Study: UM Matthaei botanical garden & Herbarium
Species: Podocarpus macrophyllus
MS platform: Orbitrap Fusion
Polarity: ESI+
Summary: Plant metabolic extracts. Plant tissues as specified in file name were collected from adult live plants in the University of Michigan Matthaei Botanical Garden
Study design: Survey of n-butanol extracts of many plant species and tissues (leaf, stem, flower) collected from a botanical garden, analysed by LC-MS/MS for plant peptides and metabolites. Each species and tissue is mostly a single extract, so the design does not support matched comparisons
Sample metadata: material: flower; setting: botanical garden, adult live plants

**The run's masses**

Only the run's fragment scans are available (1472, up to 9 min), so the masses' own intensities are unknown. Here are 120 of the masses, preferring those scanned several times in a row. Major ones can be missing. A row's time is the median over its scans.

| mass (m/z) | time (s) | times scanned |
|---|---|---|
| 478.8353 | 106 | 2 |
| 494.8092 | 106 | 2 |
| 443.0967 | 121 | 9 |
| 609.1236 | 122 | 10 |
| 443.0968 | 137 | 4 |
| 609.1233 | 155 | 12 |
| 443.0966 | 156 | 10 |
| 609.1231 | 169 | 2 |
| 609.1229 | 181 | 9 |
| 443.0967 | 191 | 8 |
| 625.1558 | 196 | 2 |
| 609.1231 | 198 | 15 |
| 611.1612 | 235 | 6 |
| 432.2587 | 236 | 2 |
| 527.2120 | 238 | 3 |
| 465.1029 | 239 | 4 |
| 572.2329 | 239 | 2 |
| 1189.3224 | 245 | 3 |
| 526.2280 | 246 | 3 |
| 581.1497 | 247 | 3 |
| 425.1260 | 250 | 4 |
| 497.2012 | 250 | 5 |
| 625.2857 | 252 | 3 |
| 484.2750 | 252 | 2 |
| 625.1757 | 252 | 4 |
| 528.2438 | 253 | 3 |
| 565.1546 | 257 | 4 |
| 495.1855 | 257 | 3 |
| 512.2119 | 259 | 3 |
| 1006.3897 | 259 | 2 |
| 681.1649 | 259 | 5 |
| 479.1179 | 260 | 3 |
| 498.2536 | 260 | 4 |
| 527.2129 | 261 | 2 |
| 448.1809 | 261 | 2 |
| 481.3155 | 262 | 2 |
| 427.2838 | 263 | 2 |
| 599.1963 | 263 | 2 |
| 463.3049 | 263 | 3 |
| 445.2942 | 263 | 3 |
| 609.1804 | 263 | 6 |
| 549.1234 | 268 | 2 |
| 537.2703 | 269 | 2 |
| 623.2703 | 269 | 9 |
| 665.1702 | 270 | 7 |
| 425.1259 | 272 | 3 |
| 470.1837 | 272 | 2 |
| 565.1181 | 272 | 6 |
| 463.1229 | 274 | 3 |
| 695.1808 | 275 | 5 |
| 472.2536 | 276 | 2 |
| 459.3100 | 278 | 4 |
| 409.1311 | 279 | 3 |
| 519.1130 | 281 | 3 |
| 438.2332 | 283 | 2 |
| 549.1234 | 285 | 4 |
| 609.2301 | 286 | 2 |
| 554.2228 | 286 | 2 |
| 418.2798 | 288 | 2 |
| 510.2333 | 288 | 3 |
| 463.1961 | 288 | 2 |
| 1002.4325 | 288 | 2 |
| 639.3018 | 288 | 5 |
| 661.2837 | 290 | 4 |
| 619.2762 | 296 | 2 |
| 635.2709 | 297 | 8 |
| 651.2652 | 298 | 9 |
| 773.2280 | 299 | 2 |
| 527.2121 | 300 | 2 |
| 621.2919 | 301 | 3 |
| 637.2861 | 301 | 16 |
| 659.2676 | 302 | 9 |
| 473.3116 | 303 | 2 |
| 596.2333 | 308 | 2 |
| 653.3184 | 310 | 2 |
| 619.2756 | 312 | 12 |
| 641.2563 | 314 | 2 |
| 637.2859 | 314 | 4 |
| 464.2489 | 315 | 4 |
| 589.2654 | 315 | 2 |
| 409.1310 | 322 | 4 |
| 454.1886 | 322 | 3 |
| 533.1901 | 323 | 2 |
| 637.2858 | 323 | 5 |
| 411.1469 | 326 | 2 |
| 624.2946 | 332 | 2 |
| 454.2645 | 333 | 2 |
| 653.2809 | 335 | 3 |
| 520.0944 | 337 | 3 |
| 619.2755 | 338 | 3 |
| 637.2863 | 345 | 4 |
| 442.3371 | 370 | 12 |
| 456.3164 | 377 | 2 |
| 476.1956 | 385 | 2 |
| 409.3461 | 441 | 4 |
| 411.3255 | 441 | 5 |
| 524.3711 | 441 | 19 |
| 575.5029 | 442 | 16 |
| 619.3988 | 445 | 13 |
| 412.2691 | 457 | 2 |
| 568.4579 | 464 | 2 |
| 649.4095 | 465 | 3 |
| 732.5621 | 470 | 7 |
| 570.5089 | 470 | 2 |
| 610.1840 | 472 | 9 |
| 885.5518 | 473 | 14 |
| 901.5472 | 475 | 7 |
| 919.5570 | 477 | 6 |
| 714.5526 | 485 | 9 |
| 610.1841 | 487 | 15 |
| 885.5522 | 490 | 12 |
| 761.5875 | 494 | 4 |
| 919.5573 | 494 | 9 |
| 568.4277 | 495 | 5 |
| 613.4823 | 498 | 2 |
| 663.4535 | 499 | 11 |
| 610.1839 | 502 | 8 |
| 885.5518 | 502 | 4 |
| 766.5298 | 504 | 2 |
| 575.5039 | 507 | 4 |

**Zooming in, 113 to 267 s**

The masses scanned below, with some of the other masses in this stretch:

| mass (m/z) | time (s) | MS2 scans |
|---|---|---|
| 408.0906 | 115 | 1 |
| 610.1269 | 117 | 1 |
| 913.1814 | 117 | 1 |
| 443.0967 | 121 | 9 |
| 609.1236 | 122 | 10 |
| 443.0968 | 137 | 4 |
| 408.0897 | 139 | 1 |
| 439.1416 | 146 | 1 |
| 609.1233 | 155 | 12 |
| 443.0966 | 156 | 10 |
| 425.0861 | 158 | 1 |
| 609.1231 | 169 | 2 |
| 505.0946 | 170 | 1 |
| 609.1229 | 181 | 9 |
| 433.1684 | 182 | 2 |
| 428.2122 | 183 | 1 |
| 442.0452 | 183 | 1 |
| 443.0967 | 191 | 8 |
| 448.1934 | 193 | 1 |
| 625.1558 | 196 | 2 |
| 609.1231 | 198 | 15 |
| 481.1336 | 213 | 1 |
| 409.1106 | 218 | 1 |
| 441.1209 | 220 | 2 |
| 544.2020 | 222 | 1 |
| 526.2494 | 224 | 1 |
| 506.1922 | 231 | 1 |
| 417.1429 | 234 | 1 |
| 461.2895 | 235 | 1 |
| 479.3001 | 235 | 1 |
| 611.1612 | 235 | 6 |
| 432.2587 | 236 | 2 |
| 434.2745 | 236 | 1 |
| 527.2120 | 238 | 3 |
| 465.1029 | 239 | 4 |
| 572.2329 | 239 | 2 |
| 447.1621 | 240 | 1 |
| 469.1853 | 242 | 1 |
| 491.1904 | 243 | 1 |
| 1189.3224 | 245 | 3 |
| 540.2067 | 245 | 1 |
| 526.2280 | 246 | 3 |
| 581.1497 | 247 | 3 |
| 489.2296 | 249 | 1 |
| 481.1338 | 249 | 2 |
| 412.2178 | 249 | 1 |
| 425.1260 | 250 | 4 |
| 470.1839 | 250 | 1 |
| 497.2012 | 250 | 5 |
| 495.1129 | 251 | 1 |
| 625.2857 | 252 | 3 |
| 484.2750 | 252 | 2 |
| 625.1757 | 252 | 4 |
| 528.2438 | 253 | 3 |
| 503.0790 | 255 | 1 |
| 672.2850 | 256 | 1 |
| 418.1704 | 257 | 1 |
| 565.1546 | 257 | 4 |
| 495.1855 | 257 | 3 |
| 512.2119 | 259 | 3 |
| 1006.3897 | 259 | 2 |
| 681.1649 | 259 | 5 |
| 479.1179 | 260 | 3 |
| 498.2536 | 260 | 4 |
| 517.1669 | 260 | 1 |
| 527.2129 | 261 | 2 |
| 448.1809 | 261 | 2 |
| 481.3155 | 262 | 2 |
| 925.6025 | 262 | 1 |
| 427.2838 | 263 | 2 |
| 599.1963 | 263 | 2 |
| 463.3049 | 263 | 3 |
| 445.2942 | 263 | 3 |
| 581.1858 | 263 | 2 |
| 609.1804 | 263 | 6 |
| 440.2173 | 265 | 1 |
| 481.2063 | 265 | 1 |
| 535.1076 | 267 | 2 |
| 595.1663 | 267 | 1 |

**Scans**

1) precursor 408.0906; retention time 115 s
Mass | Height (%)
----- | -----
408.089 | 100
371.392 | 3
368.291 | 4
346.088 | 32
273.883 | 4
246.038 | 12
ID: Precursor loses C6H10O5 to 246.038.

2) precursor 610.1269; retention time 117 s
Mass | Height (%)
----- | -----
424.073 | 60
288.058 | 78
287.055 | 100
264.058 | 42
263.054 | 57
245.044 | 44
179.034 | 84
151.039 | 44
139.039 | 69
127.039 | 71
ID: Ion C30H25O14+, likely [M+H]+ of C30H24O14; structure open. The selected precursor is its M+1 isotope peak. (p = 0.83)

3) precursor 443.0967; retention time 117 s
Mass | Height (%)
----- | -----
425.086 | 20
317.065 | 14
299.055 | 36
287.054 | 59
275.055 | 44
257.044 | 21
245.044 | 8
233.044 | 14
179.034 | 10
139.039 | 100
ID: Composition C22H19O10+; not identified further. (p = 1.00). Class: Flavonoids.
Annotated peaks:
m/z 425.086 C22H17O9+
m/z 317.065 C16H13O7+
m/z 299.055 C16H11O6+
m/z 287.054 C15H11O6+
m/z 275.055 C14H11O6+
m/z 257.044 C14H9O5+
m/z 245.044 C13H9O5+
m/z 233.044 C12H9O5+
m/z 179.034 C9H7O4+
m/z 139.039 C7H7O3+

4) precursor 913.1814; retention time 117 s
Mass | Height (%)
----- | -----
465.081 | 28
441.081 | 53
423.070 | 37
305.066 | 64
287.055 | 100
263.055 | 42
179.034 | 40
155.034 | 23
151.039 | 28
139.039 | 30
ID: Low-mass fragments fit 155.034 C7H7O4+, 139.039 C7H7O3+.

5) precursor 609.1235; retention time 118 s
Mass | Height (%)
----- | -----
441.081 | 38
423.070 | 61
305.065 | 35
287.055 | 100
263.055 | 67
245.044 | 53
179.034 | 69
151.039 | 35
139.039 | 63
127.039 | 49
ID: Composition C30H25O14+; not identified further. (p = 0.99). Class: Flavonoids.
Annotated peaks:
m/z 441.081 C22H17O10+
m/z 423.070 C22H15O9+
m/z 305.065 C15H13O7+
m/z 287.055 C15H11O6+
m/z 263.055 C13H11O6+
m/z 245.044 C13H9O5+
m/z 179.034 C9H7O4+
m/z 151.039 C8H7O3+
m/z 139.039 C7H7O3+
m/z 127.039 C6H7O3+

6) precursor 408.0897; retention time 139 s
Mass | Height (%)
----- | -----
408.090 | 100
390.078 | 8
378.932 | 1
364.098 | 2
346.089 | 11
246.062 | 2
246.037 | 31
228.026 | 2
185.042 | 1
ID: Ion C16H19NNaO10+, likely [M+Na]+ of C16H19NO10; structure open. (p = 0.86).
Annotated peaks:
m/z 408.090 C16H19NNaO10+ (precursor)
m/z 346.089 C15H17NNaO7+
m/z 246.037 C10H9NNaO5+
m/z 228.026 C10H7NNaO4+
m/z 185.042 C6H10NaO5+
Possible structures for C16H19NO10 [M+Na]+ (probability):
Zeanoside C, O=C(O)CC1(O)C(=O)Nc2c(OC3OC(CO)C(O)C(O)C3O)cccc21: 39%
O=CN1c2cc(O)c(OC3OC(CO)C(O)C(O)C3O)cc2CC1C(=O)O: 6%
something else: 55%

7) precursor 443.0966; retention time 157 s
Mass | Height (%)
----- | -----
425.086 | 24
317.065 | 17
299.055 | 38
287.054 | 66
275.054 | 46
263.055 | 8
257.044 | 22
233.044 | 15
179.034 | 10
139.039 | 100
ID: Composition C22H19O10+; not identified further. (p = 1.00). Class: Flavonoids.
Annotated peaks:
m/z 425.086 C22H17O9+
m/z 317.065 C16H13O7+
m/z 299.055 C16H11O6+
m/z 287.054 C15H11O6+
m/z 275.054 C14H11O6+
m/z 263.055 C13H11O6+
m/z 257.044 C14H9O5+
m/z 233.044 C12H9O5+
m/z 179.034 C9H7O4+
m/z 139.039 C7H7O3+

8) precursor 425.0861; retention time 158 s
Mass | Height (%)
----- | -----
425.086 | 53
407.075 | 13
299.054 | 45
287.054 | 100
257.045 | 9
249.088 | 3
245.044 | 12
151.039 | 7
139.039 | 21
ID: Composition C22H17O9+; not identified further. (p = 0.98).
Annotated peaks:
m/z 425.086 C22H17O9+ (precursor)
m/z 407.075 C22H15O8+
m/z 299.054 C16H11O6+
m/z 287.054 C15H11O6+
m/z 257.045 C14H9O5+
m/z 245.044 C13H9O5+
m/z 151.039 C8H7O3+
m/z 139.039 C7H7O3+

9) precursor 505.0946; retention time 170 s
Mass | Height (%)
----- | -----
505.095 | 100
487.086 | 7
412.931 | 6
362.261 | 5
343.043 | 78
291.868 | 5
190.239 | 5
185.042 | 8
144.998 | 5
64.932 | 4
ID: Composition C21H22NaO13+; not identified further. (p = 0.92).
Annotated peaks:
m/z 505.095 C21H22NaO13+ (precursor)
m/z 343.043 C15H12NaO8+
m/z 185.042 C6H10NaO5+
Possible structures for C21H22O13 [M+Na]+ (probability):
O=C1c2c(O)cc(O)cc2OC(c2cc(O)c(OC3OC(CO)C(O)C(O)C3O)c(O)c2)C1O: 4%
COc1cc(O)c(C(=O)O)c(-c2c(C)cc(C(=O)OC3OC(CO)C(O)C(O)C3O)oc2=O)c1 (in silico): 3%
COc1cc(O)c(C(=O)O)c(-c2cc(=O)oc(C(=O)OC3OC(CO)C(O)C(O)C3O)c2C)c1 (in silico): 3%
something else: 90%

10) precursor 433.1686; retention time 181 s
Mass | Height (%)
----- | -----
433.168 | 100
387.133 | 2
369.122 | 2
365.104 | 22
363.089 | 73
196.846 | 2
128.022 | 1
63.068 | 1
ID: Tentative composition C17H30NaO11+. This ion alone may not settle the call. (p = 0.54).
Annotated peaks:
m/z 433.168 C17H30NaO11+ (precursor)
m/z 365.104 C12H22NaO11+
m/z 363.089 C12H20NaO11+

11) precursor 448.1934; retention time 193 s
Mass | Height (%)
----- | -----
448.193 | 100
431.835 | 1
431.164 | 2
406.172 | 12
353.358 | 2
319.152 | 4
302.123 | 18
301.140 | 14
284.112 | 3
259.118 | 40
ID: Ion C19H26N7O6+, likely [M+H]+ of C19H25N7O6; structure open. (p = 0.96). Class: Carboxylic acids and derivatives.
Annotated peaks:
m/z 448.193 C19H26N7O6+ (precursor)
m/z 406.172 C18H24N5O6+
m/z 319.152 C16H21N3O4+•
m/z 284.112 C13H18NO6+
Possible structures for C19H25N7O6 [M+H]+ (probability):
NC1=NC2NCC(CNc3ccc(C(=O)NC(CCC(=O)O)C(=O)O)cc3)NC2C(=O)N1: 57%
something else: 43%

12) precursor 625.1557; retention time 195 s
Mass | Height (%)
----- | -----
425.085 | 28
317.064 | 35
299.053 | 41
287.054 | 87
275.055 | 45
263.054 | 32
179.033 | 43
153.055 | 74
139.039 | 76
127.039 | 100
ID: Low-mass fragments fit 153.055 C8H9O3+, 139.039 C7H7O3+, 127.039 C6H7O3+.

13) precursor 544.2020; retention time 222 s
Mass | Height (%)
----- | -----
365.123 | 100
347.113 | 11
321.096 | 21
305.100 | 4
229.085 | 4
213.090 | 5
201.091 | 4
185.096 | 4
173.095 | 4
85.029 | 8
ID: Ion C24H34NO13+, likely [M+NH4]+ of C24H30O13; structure open. (p = 0.99).
Annotated peaks:
m/z 365.123 C18H21O8+
m/z 347.113 C18H19O7+
m/z 321.096 C16H17O7+
m/z 229.085 C14H13O3+
m/z 213.090 C14H13O2+
m/z 201.091 C13H13O2+
m/z 185.096 C13H13O+
m/z 85.029 C4H5O2+

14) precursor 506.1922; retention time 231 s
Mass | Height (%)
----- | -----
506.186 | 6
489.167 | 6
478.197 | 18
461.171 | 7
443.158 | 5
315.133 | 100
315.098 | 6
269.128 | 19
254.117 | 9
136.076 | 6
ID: Ion C27H28N3O7+, likely [M+H]+ of C27H27N3O7; structure open. (p = 0.98). Class: Carboxylic acids and derivatives.
Annotated peaks:
m/z 478.197 C26H28N3O6+
m/z 461.171 C26H25N2O6+
m/z 315.133 C17H19N2O4+
m/z 315.098 C16H15N2O5+
m/z 269.128 C16H17N2O2+
m/z 254.117 C16H16NO2+
m/z 136.076 C8H10NO+
Possible structures for C27H27N3O7 [M+H]+ (probability):
NC1Cc2ccc(O)c(c2)Oc2ccc(cc2)CC(C(=O)O)NC(=O)C(Cc2ccc(O)cc2)NC1=O (in silico): 12%
NC1Cc2ccc(cc2)Oc2cc(ccc2O)CC(C(=O)O)NC(=O)C(Cc2ccc(O)cc2)NC1=O (in silico): 4%
something else: 84%

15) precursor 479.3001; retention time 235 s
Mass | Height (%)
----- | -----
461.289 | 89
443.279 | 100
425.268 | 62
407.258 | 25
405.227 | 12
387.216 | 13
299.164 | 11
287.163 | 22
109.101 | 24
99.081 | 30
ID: Composition C27H43O7+; not identified further. (p = 0.99). Class: Steroids and steroid derivatives.
Annotated peaks:
m/z 461.289 C27H41O6+
m/z 443.279 C27H39O5+
m/z 425.268 C27H37O4+
m/z 407.258 C27H35O3+
m/z 405.227 C23H33O6+
m/z 287.163 C18H23O3+
m/z 109.101 C8H13+
m/z 99.081 C6H11O+

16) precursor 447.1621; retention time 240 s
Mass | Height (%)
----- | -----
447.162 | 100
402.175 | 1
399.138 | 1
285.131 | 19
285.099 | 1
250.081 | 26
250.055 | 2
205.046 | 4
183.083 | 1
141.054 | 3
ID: Tentative composition C21H28NaO9+. (p = 0.74).
Annotated peaks:
m/z 447.162 C21H28NaO9+ (precursor)
m/z 285.131 C12H22NaO6+
m/z 250.081 C11H15NaO5+•
m/z 205.046 C9H10NaO4+
m/z 141.054 C7H9O3+

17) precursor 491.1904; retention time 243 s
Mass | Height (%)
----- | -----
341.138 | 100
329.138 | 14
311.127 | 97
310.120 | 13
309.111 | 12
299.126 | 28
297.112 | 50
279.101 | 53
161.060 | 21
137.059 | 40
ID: Composition C25H31O10+; not identified further. (p = 0.95).
Annotated peaks:
m/z 341.138 C20H21O5+
m/z 329.138 C19H21O5+
m/z 311.127 C19H19O4+
m/z 310.120 C19H18O4+•
m/z 309.111 C19H17O4+
m/z 297.112 C18H17O4+
m/z 279.101 C18H15O3+
m/z 161.060 C10H9O2+
m/z 137.059 C8H9O2+

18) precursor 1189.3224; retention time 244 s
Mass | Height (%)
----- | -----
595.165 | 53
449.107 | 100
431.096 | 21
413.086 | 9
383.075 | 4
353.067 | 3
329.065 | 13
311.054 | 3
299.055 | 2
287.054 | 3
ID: Composition C54H61O30+; not identified further. (p = 0.98).
Annotated peaks:
m/z 449.107 C21H21O11+
m/z 413.086 C21H17O9+
m/z 383.075 C20H15O8+
m/z 329.065 C17H13O7+

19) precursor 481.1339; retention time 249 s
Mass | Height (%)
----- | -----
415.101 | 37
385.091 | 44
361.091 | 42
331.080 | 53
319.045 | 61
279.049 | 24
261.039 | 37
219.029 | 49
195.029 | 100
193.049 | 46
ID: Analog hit: Hemiphloin | O=C1CC(c2ccc(O)cc2)Oc2cc(O)c(C3OC(CO)C(O)C(O)C3O)c(O)c21 | [M+H]+ | delta +46.0055 | +CH2O2. Ion C22H25O12+, neutral C22H24O12. The scaffold is a hypothesis.
Annotated peaks:
m/z 415.101 C21H19O9+
m/z 385.091 C20H17O8+
m/z 361.091 C18H17O8+
m/z 331.080 C17H15O7+
m/z 279.049 C13H11O7+
m/z 261.039 C13H9O6+
m/z 219.029 C11H7O5+
m/z 195.029 C9H7O5+
m/z 193.049 C10H9O4+

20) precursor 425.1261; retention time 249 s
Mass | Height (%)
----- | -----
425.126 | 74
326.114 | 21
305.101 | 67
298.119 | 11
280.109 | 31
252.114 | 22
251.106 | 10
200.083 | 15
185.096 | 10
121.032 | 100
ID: Tentatively C[S+]([O-])CC(C)(O)C1OC(=O)C=C2C3(C)C4OC4CC4(C)C(=O)OC(C43)C3OC231 or a related isomer (C20H24O8S, [M+H]+). (p = 0.52). Class: Naphthopyrans.
Annotated peaks:
m/z 425.126 C20H25O8S+ (precursor)
m/z 326.114 C19H18O5+•
m/z 305.101 C16H17O6+
m/z 298.119 C18H18O4+•
m/z 280.109 C18H16O3+•
m/z 252.114 C17H16O2+•
m/z 251.106 C17H15O2+
m/z 200.083 C13H12O2+•
m/z 185.096 C13H13O+
m/z 121.032 C4H9O2S+

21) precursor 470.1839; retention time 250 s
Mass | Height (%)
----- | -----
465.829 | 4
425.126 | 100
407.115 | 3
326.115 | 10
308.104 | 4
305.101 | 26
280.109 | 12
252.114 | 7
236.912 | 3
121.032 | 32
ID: Tentative composition C21H29N2O10+. The selected precursor is its M+1 isotope peak.

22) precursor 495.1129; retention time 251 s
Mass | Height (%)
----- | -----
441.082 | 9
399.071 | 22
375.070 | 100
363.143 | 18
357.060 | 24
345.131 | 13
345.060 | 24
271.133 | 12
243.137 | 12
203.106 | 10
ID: Ion C22H23O13+, likely [M+H]+ of C22H22O13; structure open. (p = 0.99).
Annotated peaks:
m/z 441.082 C22H17O10+
m/z 399.071 C20H15O9+
m/z 375.070 C18H15O9+
m/z 363.143 C19H23O7+
m/z 357.060 C18H13O8+
m/z 345.060 C17H13O8+
m/z 271.133 C17H19O3+
m/z 243.137 C16H19O2+
m/z 203.106 C13H15O2+

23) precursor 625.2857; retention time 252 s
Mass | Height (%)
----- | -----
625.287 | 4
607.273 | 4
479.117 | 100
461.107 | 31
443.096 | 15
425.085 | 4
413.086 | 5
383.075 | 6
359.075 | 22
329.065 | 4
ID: Tentative composition C31H45O13+. This ion alone may not settle the call. Some main peaks are unassigned, so the spectrum may be mixed.

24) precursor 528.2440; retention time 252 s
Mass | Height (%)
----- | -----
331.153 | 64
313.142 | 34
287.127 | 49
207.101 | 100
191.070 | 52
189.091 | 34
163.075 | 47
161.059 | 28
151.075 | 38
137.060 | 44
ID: Ion C25H38NO11+, likely [M+NH4]+ of C25H34O11; structure open. (p = 1.00).
Annotated peaks:
m/z 331.153 C19H23O5+
m/z 287.127 C17H19O4+
m/z 207.101 C12H15O3+
m/z 191.070 C11H11O3+
m/z 189.091 C12H13O2+
m/z 163.075 C10H11O2+
m/z 161.059 C10H9O2+
m/z 151.075 C9H11O2+
m/z 137.060 C8H9O2+

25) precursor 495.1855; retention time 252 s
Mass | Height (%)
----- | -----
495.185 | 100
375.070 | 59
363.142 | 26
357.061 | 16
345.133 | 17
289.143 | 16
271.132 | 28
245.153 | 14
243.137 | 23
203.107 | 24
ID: Ion C24H31O11+, likely [M+H]+ of C24H30O11; structure open. (p = 0.93).
Annotated peaks:
m/z 495.185 C24H31O11+ (precursor)
m/z 345.133 C19H21O6+
m/z 289.143 C17H21O4+
m/z 271.132 C17H19O3+
m/z 245.153 C16H21O2+
m/z 243.137 C16H19O2+
m/z 203.107 C13H15O2+
Possible structures for C24H30O11 [M+H]+ (probability):
CC(C)c1oc(=O)cc2c1C(OC1OCC(O)C(O)C1O)C1OC(=O)C3(C)C(O)C4OC4C2(C)C13: 35%
something else: 65%

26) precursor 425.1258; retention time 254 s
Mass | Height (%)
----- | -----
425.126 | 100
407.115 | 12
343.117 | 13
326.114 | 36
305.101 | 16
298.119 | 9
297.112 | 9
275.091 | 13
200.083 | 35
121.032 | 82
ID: Tentatively C[S+]([O-])CC(C)(O)C1OC(=O)C=C2C3(C)C4OC4CC4(C)C(=O)OC(C43)C3OC231 or a related isomer (C20H24O8S, [M+H]+). (p = 0.51). Class: Naphthopyrans.
Annotated peaks:
m/z 425.126 C20H25O8S+ (precursor)
m/z 407.115 C20H23O7S+
m/z 343.117 C19H19O6+
m/z 326.114 C19H18O5+•
m/z 305.101 C16H17O6+
m/z 298.119 C18H18O4+•
m/z 297.112 C18H17O4+
m/z 275.091 C15H15O5+
m/z 200.083 C13H12O2+•
m/z 121.032 C4H9O2S+

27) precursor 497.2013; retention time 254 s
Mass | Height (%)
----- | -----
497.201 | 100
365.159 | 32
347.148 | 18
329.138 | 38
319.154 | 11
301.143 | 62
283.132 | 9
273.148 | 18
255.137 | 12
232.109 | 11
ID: Composition C24H33O11+; not identified further. (p = 0.99).
Annotated peaks:
m/z 497.201 C24H33O11+ (precursor)
m/z 365.159 C19H25O7+
m/z 347.148 C19H23O6+
m/z 329.138 C19H21O5+
m/z 319.154 C18H23O5+
m/z 301.143 C18H21O4+
m/z 283.132 C18H19O3+
m/z 273.148 C17H21O3+
m/z 255.137 C17H19O2+
m/z 232.109 C14H16O3+•

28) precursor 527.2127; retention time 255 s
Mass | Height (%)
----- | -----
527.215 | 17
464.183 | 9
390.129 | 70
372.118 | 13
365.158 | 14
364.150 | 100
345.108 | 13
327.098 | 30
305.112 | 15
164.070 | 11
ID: Ion C26H31N4O8+, likely [M+H]+ of C26H30N4O8; structure open. (p = 0.86).
Annotated peaks:
m/z 527.215 C26H31N4O8+ (precursor)
m/z 464.183 C25H26N3O6+
m/z 390.129 C18H20N3O7+
m/z 372.118 C18H18N3O6+
m/z 364.150 C17H22N3O6+
m/z 345.108 C17H17N2O6+
m/z 327.098 C17H15N2O5+
m/z 305.112 C15H17N2O5+
m/z 164.070 C9H10NO2+

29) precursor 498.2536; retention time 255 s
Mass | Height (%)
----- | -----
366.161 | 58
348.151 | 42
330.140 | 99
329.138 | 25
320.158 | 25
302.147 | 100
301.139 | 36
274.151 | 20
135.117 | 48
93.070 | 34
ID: Composition C21H40NO12+; not identified further. A better scan would help confirm this.

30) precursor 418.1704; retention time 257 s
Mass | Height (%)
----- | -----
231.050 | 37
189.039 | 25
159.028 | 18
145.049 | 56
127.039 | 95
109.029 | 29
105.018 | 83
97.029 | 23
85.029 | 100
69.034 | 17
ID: Ion C18H28NO10+, likely [M+NH4]+ of C18H24O10; structure open. (p = 0.96).
Annotated peaks:
m/z 231.050 C9H11O7+
m/z 189.039 C7H9O6+
m/z 159.028 C6H7O5+
m/z 145.049 C6H9O4+
m/z 127.039 C6H7O3+
m/z 109.029 C6H5O2+
m/z 105.018 C3H5O4+
m/z 97.029 C5H5O2+
m/z 85.029 C4H5O2+
m/z 69.034 C4H5O+

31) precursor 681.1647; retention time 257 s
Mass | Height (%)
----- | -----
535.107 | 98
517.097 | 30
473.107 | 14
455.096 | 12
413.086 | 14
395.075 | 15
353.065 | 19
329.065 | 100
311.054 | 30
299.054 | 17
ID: Ion C30H33O18+, likely [M+H]+ of C30H32O18; structure open. (p = 0.99). Class: Flavonoids.
Annotated peaks:
m/z 535.107 C24H23O14+
m/z 517.097 C24H21O13+
m/z 473.107 C23H21O11+
m/z 455.096 C23H19O10+
m/z 413.086 C21H17O9+
m/z 353.065 C19H13O7+
m/z 329.065 C17H13O7+
m/z 311.054 C17H11O6+
m/z 299.054 C16H11O6+
Possible structures for C30H32O18 [M+H]+ (probability):
CC1OC(OC2C(c3c(O)cc(O)c4c(=O)cc(-c5ccc(O)c(O)c5)oc34)OC(COC(=O)CC(=O)O)C(O)C2O)C(O)C(O)C1O (in silico): 14%
something else: 86%

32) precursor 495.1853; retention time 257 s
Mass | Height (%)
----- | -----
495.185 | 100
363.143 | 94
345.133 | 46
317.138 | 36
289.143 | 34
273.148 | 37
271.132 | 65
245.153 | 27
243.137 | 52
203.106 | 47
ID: Ion C24H31O11+, likely [M+H]+ of C24H30O11; structure open. (p = 0.98).
Annotated peaks:
m/z 495.185 C24H31O11+ (precursor)
m/z 363.143 C19H23O7+
m/z 345.133 C19H21O6+
m/z 317.138 C18H21O5+
m/z 289.143 C17H21O4+
m/z 273.148 C17H21O3+
m/z 271.132 C17H19O3+
m/z 245.153 C16H21O2+
m/z 243.137 C16H19O2+
m/z 203.106 C13H15O2+
Possible structures for C24H30O11 [M+H]+ (probability):
CC(C)c1oc(=O)cc2c1C(OC1OCC(O)C(O)C1O)C1OC(=O)C3(C)C(O)C4OC4C2(C)C13: 35%
something else: 65%

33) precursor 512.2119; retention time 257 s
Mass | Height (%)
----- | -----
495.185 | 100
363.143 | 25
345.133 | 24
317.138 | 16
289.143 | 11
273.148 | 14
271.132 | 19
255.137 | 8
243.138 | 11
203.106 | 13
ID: Appears at about the same time as scan 25, and together they fit one molecule, C24H30O11, as [M+H]+ there and [M+NH4]+ here. So this ion is probably C24H34NO11+.
Annotated peaks:
m/z 495.185 C24H31O11+
m/z 363.143 C19H23O7+
m/z 345.133 C19H21O6+
m/z 317.138 C18H21O5+
m/z 289.143 C17H21O4+
m/z 273.148 C17H21O3+
m/z 271.132 C17H19O3+
m/z 255.137 C17H19O2+
m/z 243.138 C16H19O2+
m/z 203.106 C13H15O2+
Possible structures for C24H30O11 [M+NH4]+ (probability):
CC(C)c1oc(=O)cc2c1C(OC1OCC(O)C(O)C1O)C1OC(=O)C3(C)C(O)C4OC4C2(C)C13: 32%
CC(C)c1oc(=O)cc2c1C(OC1OCC(O)(CO)C1O)C1OC(=O)C3(C)C(O)C4OC4C2(C)C13 (in silico): 4%
something else: 64%

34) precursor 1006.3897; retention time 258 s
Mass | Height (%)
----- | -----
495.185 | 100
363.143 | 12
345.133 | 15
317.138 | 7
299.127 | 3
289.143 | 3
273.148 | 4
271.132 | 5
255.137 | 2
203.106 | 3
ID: Comes out with scan 25, and the two masses fit one molecule, C24H30O11, as [M+H]+ there and [2M+NH4]+ here. The ion is then C48H64NO22+.
Annotated peaks:
m/z 495.185 C24H31O11+
m/z 363.143 C19H23O7+
m/z 345.133 C19H21O6+
m/z 317.138 C18H21O5+
m/z 273.148 C17H21O3+
m/z 271.132 C17H19O3+

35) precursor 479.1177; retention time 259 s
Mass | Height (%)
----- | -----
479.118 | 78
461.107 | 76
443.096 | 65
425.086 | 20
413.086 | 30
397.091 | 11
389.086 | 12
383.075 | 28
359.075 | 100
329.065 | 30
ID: Composition C22H23O12+; not identified further. (p = 1.00). Class: Flavonoids.
Annotated peaks:
m/z 479.118 C22H23O12+ (precursor)
m/z 461.107 C22H21O11+
m/z 443.096 C22H19O10+
m/z 425.086 C22H17O9+
m/z 413.086 C21H17O9+
m/z 397.091 C21H17O8+
m/z 389.086 C19H17O9+
m/z 383.075 C20H15O8+
m/z 359.075 C18H15O8+
m/z 329.065 C17H13O7+

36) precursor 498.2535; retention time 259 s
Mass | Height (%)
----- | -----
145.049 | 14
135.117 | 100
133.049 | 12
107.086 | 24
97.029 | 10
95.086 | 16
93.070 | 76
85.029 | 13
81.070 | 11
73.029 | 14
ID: Ion C21H40NO12+, likely [M+NH4]+ of C21H36O12; structure open. (p = 0.99).
Annotated peaks:
m/z 145.049 C6H9O4+
m/z 135.117 C10H15+
m/z 133.049 C5H9O4+
m/z 107.086 C8H11+
m/z 97.029 C5H5O2+
m/z 95.086 C7H11+
m/z 93.070 C7H9+
m/z 85.029 C4H5O2+
m/z 81.070 C6H9+
m/z 73.029 C3H5O2+

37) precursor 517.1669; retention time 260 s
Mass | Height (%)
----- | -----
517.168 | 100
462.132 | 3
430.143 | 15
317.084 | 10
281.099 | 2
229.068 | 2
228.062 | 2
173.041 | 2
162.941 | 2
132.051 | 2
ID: Appears at about the same time as scan 25, and the two masses fit one molecule, C24H30O11, as [M+H]+ there and [M+Na]+ here. The ion is then C24H30NaO11+.

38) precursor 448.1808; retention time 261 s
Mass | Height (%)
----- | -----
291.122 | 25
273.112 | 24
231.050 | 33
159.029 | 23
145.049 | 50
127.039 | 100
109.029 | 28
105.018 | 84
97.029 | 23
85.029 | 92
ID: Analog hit: a known compound | Cc1cc(OC2OC(COC(=O)CC(=O)O)C(O)C(O)C2O)c(C(C)C)cc1O | [M+NH4]+ | delta +15.9949 | +O. Formula C19H26O11, [M+NH4]+. Treat the relationship as a lead only.
Annotated peaks:
m/z 231.050 C9H11O7+
m/z 159.029 C6H7O5+
m/z 145.049 C6H9O4+
m/z 127.039 C6H7O3+
m/z 109.029 C6H5O2+
m/z 105.018 C3H5O4+
m/z 97.029 C5H5O2+
m/z 85.029 C4H5O2+

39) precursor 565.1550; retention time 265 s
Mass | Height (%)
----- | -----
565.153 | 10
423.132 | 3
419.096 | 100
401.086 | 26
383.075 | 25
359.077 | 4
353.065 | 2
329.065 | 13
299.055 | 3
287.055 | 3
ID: Ion C26H29O14+, likely [M+H]+ of C26H28O14; structure open. (p = 0.97). Class: Flavonoids.
Annotated peaks:
m/z 565.153 C26H29O14+ (precursor)
m/z 419.096 C20H19O10+
m/z 401.086 C20H17O9+
m/z 383.075 C20H15O8+
m/z 359.077 C18H15O8+
m/z 329.065 C17H13O7+
Possible structures for C26H28O14 [M+H]+ (probability):
CC1OC(OC2C(c3c(O)cc4oc(-c5ccc(O)c(O)c5)cc(=O)c4c3O)OC(CO)C2O)C(O)C(O)C1O: 6%
6-C-[2-O-rhamnopyranosyl-(1''->2')]-xylopyranosylluteolin, CC1OC(OC2C(c3c(O)cc4oc(-c5ccc(O)c(O)c5)cc(=O)c4c3O)OCC(O)C2O)C(O)C(O)C1O: 4%
something else: 90%

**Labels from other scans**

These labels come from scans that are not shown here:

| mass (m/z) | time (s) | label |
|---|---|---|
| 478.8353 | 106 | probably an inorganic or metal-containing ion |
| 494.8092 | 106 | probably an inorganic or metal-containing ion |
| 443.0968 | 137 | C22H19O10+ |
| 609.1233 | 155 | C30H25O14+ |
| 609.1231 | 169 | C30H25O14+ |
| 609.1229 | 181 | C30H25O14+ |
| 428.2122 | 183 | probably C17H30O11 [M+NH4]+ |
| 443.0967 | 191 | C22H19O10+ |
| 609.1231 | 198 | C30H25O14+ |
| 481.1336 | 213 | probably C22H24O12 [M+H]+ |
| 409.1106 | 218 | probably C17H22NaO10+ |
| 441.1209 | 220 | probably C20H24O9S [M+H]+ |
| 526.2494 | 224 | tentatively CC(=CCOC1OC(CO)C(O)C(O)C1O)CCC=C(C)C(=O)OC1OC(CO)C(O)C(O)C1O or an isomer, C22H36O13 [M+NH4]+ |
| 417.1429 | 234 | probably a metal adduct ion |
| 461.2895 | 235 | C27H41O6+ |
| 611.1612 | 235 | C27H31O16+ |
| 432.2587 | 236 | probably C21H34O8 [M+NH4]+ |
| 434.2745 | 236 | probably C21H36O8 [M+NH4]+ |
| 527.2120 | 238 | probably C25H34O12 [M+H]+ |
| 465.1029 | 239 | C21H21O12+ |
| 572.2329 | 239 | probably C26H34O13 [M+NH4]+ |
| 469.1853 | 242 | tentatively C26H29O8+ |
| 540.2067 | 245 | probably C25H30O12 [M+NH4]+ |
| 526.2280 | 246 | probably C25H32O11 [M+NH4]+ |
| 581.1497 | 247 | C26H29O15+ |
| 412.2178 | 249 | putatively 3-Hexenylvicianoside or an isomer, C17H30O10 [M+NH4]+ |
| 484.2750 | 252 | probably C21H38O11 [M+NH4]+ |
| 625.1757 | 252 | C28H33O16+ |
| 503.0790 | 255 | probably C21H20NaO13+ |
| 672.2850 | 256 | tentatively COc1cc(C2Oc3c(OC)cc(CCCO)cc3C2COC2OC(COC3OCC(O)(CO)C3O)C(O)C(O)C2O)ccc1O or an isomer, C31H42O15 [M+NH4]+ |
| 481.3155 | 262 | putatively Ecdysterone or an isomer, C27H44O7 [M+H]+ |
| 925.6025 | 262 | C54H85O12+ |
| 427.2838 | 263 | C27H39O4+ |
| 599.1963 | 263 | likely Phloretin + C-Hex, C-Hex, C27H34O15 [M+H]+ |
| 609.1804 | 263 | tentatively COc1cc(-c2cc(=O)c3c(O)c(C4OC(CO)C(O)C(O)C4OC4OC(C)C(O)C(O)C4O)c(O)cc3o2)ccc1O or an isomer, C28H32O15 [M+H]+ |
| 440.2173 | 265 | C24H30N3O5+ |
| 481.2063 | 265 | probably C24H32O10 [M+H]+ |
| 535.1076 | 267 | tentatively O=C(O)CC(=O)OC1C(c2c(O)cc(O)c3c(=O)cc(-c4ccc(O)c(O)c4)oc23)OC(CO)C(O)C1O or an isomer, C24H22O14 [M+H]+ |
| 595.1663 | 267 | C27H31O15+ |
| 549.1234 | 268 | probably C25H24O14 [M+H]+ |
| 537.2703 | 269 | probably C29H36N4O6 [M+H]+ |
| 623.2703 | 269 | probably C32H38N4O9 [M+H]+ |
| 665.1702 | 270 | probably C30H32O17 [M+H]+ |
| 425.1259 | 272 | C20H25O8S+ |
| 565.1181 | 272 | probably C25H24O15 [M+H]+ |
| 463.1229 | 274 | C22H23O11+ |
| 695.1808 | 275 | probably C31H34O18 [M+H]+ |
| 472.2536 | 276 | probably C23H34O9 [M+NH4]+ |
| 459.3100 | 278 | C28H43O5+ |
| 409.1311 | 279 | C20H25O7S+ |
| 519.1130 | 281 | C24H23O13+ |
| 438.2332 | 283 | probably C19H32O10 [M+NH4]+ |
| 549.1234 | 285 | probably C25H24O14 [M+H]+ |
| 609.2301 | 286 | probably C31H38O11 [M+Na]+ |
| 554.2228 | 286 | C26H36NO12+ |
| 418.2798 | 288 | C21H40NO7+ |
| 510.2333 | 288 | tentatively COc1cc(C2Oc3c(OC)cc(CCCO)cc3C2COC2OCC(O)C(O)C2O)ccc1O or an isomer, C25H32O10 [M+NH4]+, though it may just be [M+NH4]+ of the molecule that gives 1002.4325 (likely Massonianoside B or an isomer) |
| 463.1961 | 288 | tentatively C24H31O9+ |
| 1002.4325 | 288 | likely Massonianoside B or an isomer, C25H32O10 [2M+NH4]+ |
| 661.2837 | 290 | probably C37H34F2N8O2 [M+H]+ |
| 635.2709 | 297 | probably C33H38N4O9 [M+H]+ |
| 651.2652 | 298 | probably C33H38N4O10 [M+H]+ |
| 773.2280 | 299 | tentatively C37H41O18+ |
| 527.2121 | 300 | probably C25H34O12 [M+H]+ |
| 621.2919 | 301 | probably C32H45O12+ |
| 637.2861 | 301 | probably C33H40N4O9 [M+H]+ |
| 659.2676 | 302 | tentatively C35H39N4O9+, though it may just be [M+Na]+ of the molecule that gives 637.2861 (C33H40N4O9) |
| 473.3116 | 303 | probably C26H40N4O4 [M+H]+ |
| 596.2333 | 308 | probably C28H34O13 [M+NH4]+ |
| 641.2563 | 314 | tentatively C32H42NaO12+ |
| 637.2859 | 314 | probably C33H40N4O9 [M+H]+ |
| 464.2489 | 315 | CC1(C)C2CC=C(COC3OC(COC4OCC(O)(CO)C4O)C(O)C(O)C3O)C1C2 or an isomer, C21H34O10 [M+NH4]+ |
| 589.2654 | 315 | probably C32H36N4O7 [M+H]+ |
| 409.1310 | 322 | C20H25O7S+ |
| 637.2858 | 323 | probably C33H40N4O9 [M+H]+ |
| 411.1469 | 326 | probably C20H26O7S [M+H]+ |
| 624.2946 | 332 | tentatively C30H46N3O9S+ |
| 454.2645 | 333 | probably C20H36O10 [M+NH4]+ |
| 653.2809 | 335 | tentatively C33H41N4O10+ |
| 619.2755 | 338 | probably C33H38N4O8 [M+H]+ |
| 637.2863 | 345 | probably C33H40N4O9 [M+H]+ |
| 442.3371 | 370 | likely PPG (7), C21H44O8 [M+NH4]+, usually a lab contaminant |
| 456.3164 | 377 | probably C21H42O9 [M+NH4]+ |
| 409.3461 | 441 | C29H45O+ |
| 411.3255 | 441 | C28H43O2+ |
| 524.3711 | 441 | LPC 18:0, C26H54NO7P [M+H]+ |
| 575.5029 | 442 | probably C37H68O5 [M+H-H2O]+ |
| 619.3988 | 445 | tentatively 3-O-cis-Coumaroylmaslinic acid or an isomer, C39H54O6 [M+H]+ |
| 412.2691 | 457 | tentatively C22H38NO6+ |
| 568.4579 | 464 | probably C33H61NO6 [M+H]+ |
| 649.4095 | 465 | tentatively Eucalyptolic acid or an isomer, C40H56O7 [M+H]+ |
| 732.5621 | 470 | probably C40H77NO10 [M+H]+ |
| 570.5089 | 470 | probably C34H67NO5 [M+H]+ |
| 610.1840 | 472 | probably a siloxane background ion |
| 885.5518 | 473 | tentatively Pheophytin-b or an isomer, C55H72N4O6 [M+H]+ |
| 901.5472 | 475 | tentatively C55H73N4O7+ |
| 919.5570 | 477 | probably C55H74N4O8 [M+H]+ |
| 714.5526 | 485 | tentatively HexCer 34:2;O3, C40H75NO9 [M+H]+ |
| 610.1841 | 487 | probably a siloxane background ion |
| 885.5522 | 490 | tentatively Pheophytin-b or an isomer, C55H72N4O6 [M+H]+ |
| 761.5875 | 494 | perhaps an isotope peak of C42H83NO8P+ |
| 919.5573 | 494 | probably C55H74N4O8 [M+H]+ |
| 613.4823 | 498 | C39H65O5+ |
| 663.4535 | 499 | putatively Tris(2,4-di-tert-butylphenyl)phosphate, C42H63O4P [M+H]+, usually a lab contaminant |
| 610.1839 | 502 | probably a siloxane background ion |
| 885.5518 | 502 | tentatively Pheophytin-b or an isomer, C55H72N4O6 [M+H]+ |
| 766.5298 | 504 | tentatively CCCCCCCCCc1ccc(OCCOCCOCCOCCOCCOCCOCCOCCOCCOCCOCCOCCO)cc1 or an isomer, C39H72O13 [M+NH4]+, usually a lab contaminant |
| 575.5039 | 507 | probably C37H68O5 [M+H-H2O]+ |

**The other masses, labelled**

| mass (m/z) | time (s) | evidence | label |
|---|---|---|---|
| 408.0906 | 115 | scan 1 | unknown |
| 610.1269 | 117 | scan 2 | perhaps an isotope peak of C30H25O14+ |
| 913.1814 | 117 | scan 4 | unknown |
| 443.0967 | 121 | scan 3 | C22H19O10+ |
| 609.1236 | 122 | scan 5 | C30H25O14+ |
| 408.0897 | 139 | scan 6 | probably C16H19NO10 [M+Na]+ |
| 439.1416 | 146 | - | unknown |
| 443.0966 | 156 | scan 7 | C22H19O10+ |
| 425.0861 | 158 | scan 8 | C22H17O9+ |
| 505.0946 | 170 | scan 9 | C21H22NaO13+ |
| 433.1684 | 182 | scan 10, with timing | probably [M+Na]+ of the molecule that gives 428.2122 (C17H30O11) |
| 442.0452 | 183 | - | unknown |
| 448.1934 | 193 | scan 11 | probably C19H25N7O6 [M+H]+ |
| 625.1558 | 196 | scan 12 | unknown |
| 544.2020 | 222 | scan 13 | probably C24H30O13 [M+NH4]+ |
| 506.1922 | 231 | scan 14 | probably C27H27N3O7 [M+H]+ |
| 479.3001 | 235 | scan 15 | C27H43O7+ |
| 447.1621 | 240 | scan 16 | tentatively C21H28NaO9+ |
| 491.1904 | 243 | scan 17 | C25H31O10+ |
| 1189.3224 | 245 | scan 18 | C54H61O30+ |
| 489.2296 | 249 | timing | probably [M+Na]+ of the molecule that gives 484.2750 (C21H38O11) |
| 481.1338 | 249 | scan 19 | probably C22H24O12 [M+H]+ |
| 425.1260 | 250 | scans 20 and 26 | tentatively C[S+]([O-])CC(C)(O)C1OC(=O)C=C2C3(C)C4OC4CC4(C)C(=O)OC(C43)C3OC231 or an isomer, C20H24O8S [M+H]+ |
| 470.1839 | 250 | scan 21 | perhaps an isotope peak of C21H29N2O10+ |
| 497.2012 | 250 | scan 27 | C24H33O11+ |
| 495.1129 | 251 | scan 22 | probably C22H22O13 [M+H]+ |
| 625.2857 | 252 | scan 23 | tentatively C31H45O13+ (the spectrum may be mixed) |
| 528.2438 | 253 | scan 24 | probably C25H34O11 [M+NH4]+ |
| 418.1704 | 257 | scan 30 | probably C18H24O10 [M+NH4]+ |
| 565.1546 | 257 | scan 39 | probably C26H28O14 [M+H]+ |
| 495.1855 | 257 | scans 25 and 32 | probably C24H30O11 [M+H]+ |
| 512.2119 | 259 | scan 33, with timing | probably [M+NH4]+ of the molecule that gives 495.1855 (C24H30O11) |
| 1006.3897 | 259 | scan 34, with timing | probably [2M+NH4]+ of the molecule that gives 495.1855 (C24H30O11) |
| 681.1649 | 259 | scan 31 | probably C30H32O18 [M+H]+ |
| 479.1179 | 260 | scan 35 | C22H23O12+ |
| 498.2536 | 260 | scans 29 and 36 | probably C21H36O12 [M+NH4]+ |
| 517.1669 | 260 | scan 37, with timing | probably [M+Na]+ of the molecule that gives 495.1855 (C24H30O11) |
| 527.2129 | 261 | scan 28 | probably C26H30N4O8 [M+H]+ |
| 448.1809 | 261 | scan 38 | probably C19H26O11 [M+NH4]+ |
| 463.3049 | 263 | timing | probably [M+H-H2O]+ of the molecule that gives 481.3155 (putatively Ecdysterone or an isomer) |
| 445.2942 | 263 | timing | probably [M+H-2H2O]+ of the molecule that gives 481.3155 (putatively Ecdysterone or an isomer) |
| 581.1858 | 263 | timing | probably [M+H-H2O]+ of the molecule that gives 599.1963 (likely Phloretin + C-Hex, C-Hex) |
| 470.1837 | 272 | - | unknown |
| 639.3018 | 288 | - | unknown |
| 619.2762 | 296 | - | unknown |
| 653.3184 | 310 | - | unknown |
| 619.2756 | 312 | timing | probably [M+H-H2O]+ of the molecule that gives 637.2859 (C33H40N4O9) |
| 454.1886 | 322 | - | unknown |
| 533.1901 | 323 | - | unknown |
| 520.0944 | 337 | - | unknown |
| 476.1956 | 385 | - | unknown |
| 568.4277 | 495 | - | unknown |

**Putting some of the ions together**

- At 183 s, 2 masses probably come from one molecule, C17H30O11: 428.2122 [M+NH4]+ and 433.1684 [M+Na]+.
- At 252 s, 2 masses probably come from one molecule, C21H38O11: 484.2750 [M+NH4]+ and 489.2296 [M+Na]+.
- At 257 s, 4 masses probably come from one molecule, C24H30O11: 495.1855 [M+H]+, 517.1669 [M+Na]+, 512.2119 [M+NH4]+ and 1006.3897 [2M+NH4]+.
- At 262 s, 3 masses probably come from one molecule, putatively Ecdysterone or an isomer (C27H44O7): 481.3155 [M+H]+, 463.3049 [M+H-H2O]+ and 445.2942 [M+H-2H2O]+.
- At 263 s, 2 masses probably come from one molecule, likely Phloretin + C-Hex, C-Hex (C27H34O15): 599.1963 [M+H]+ and 581.1858 [M+H-H2O]+.
- At 314 s, 2 masses probably come from one molecule, C33H40N4O9: 637.2859 [M+H]+ and 619.2756 [M+H-H2O]+.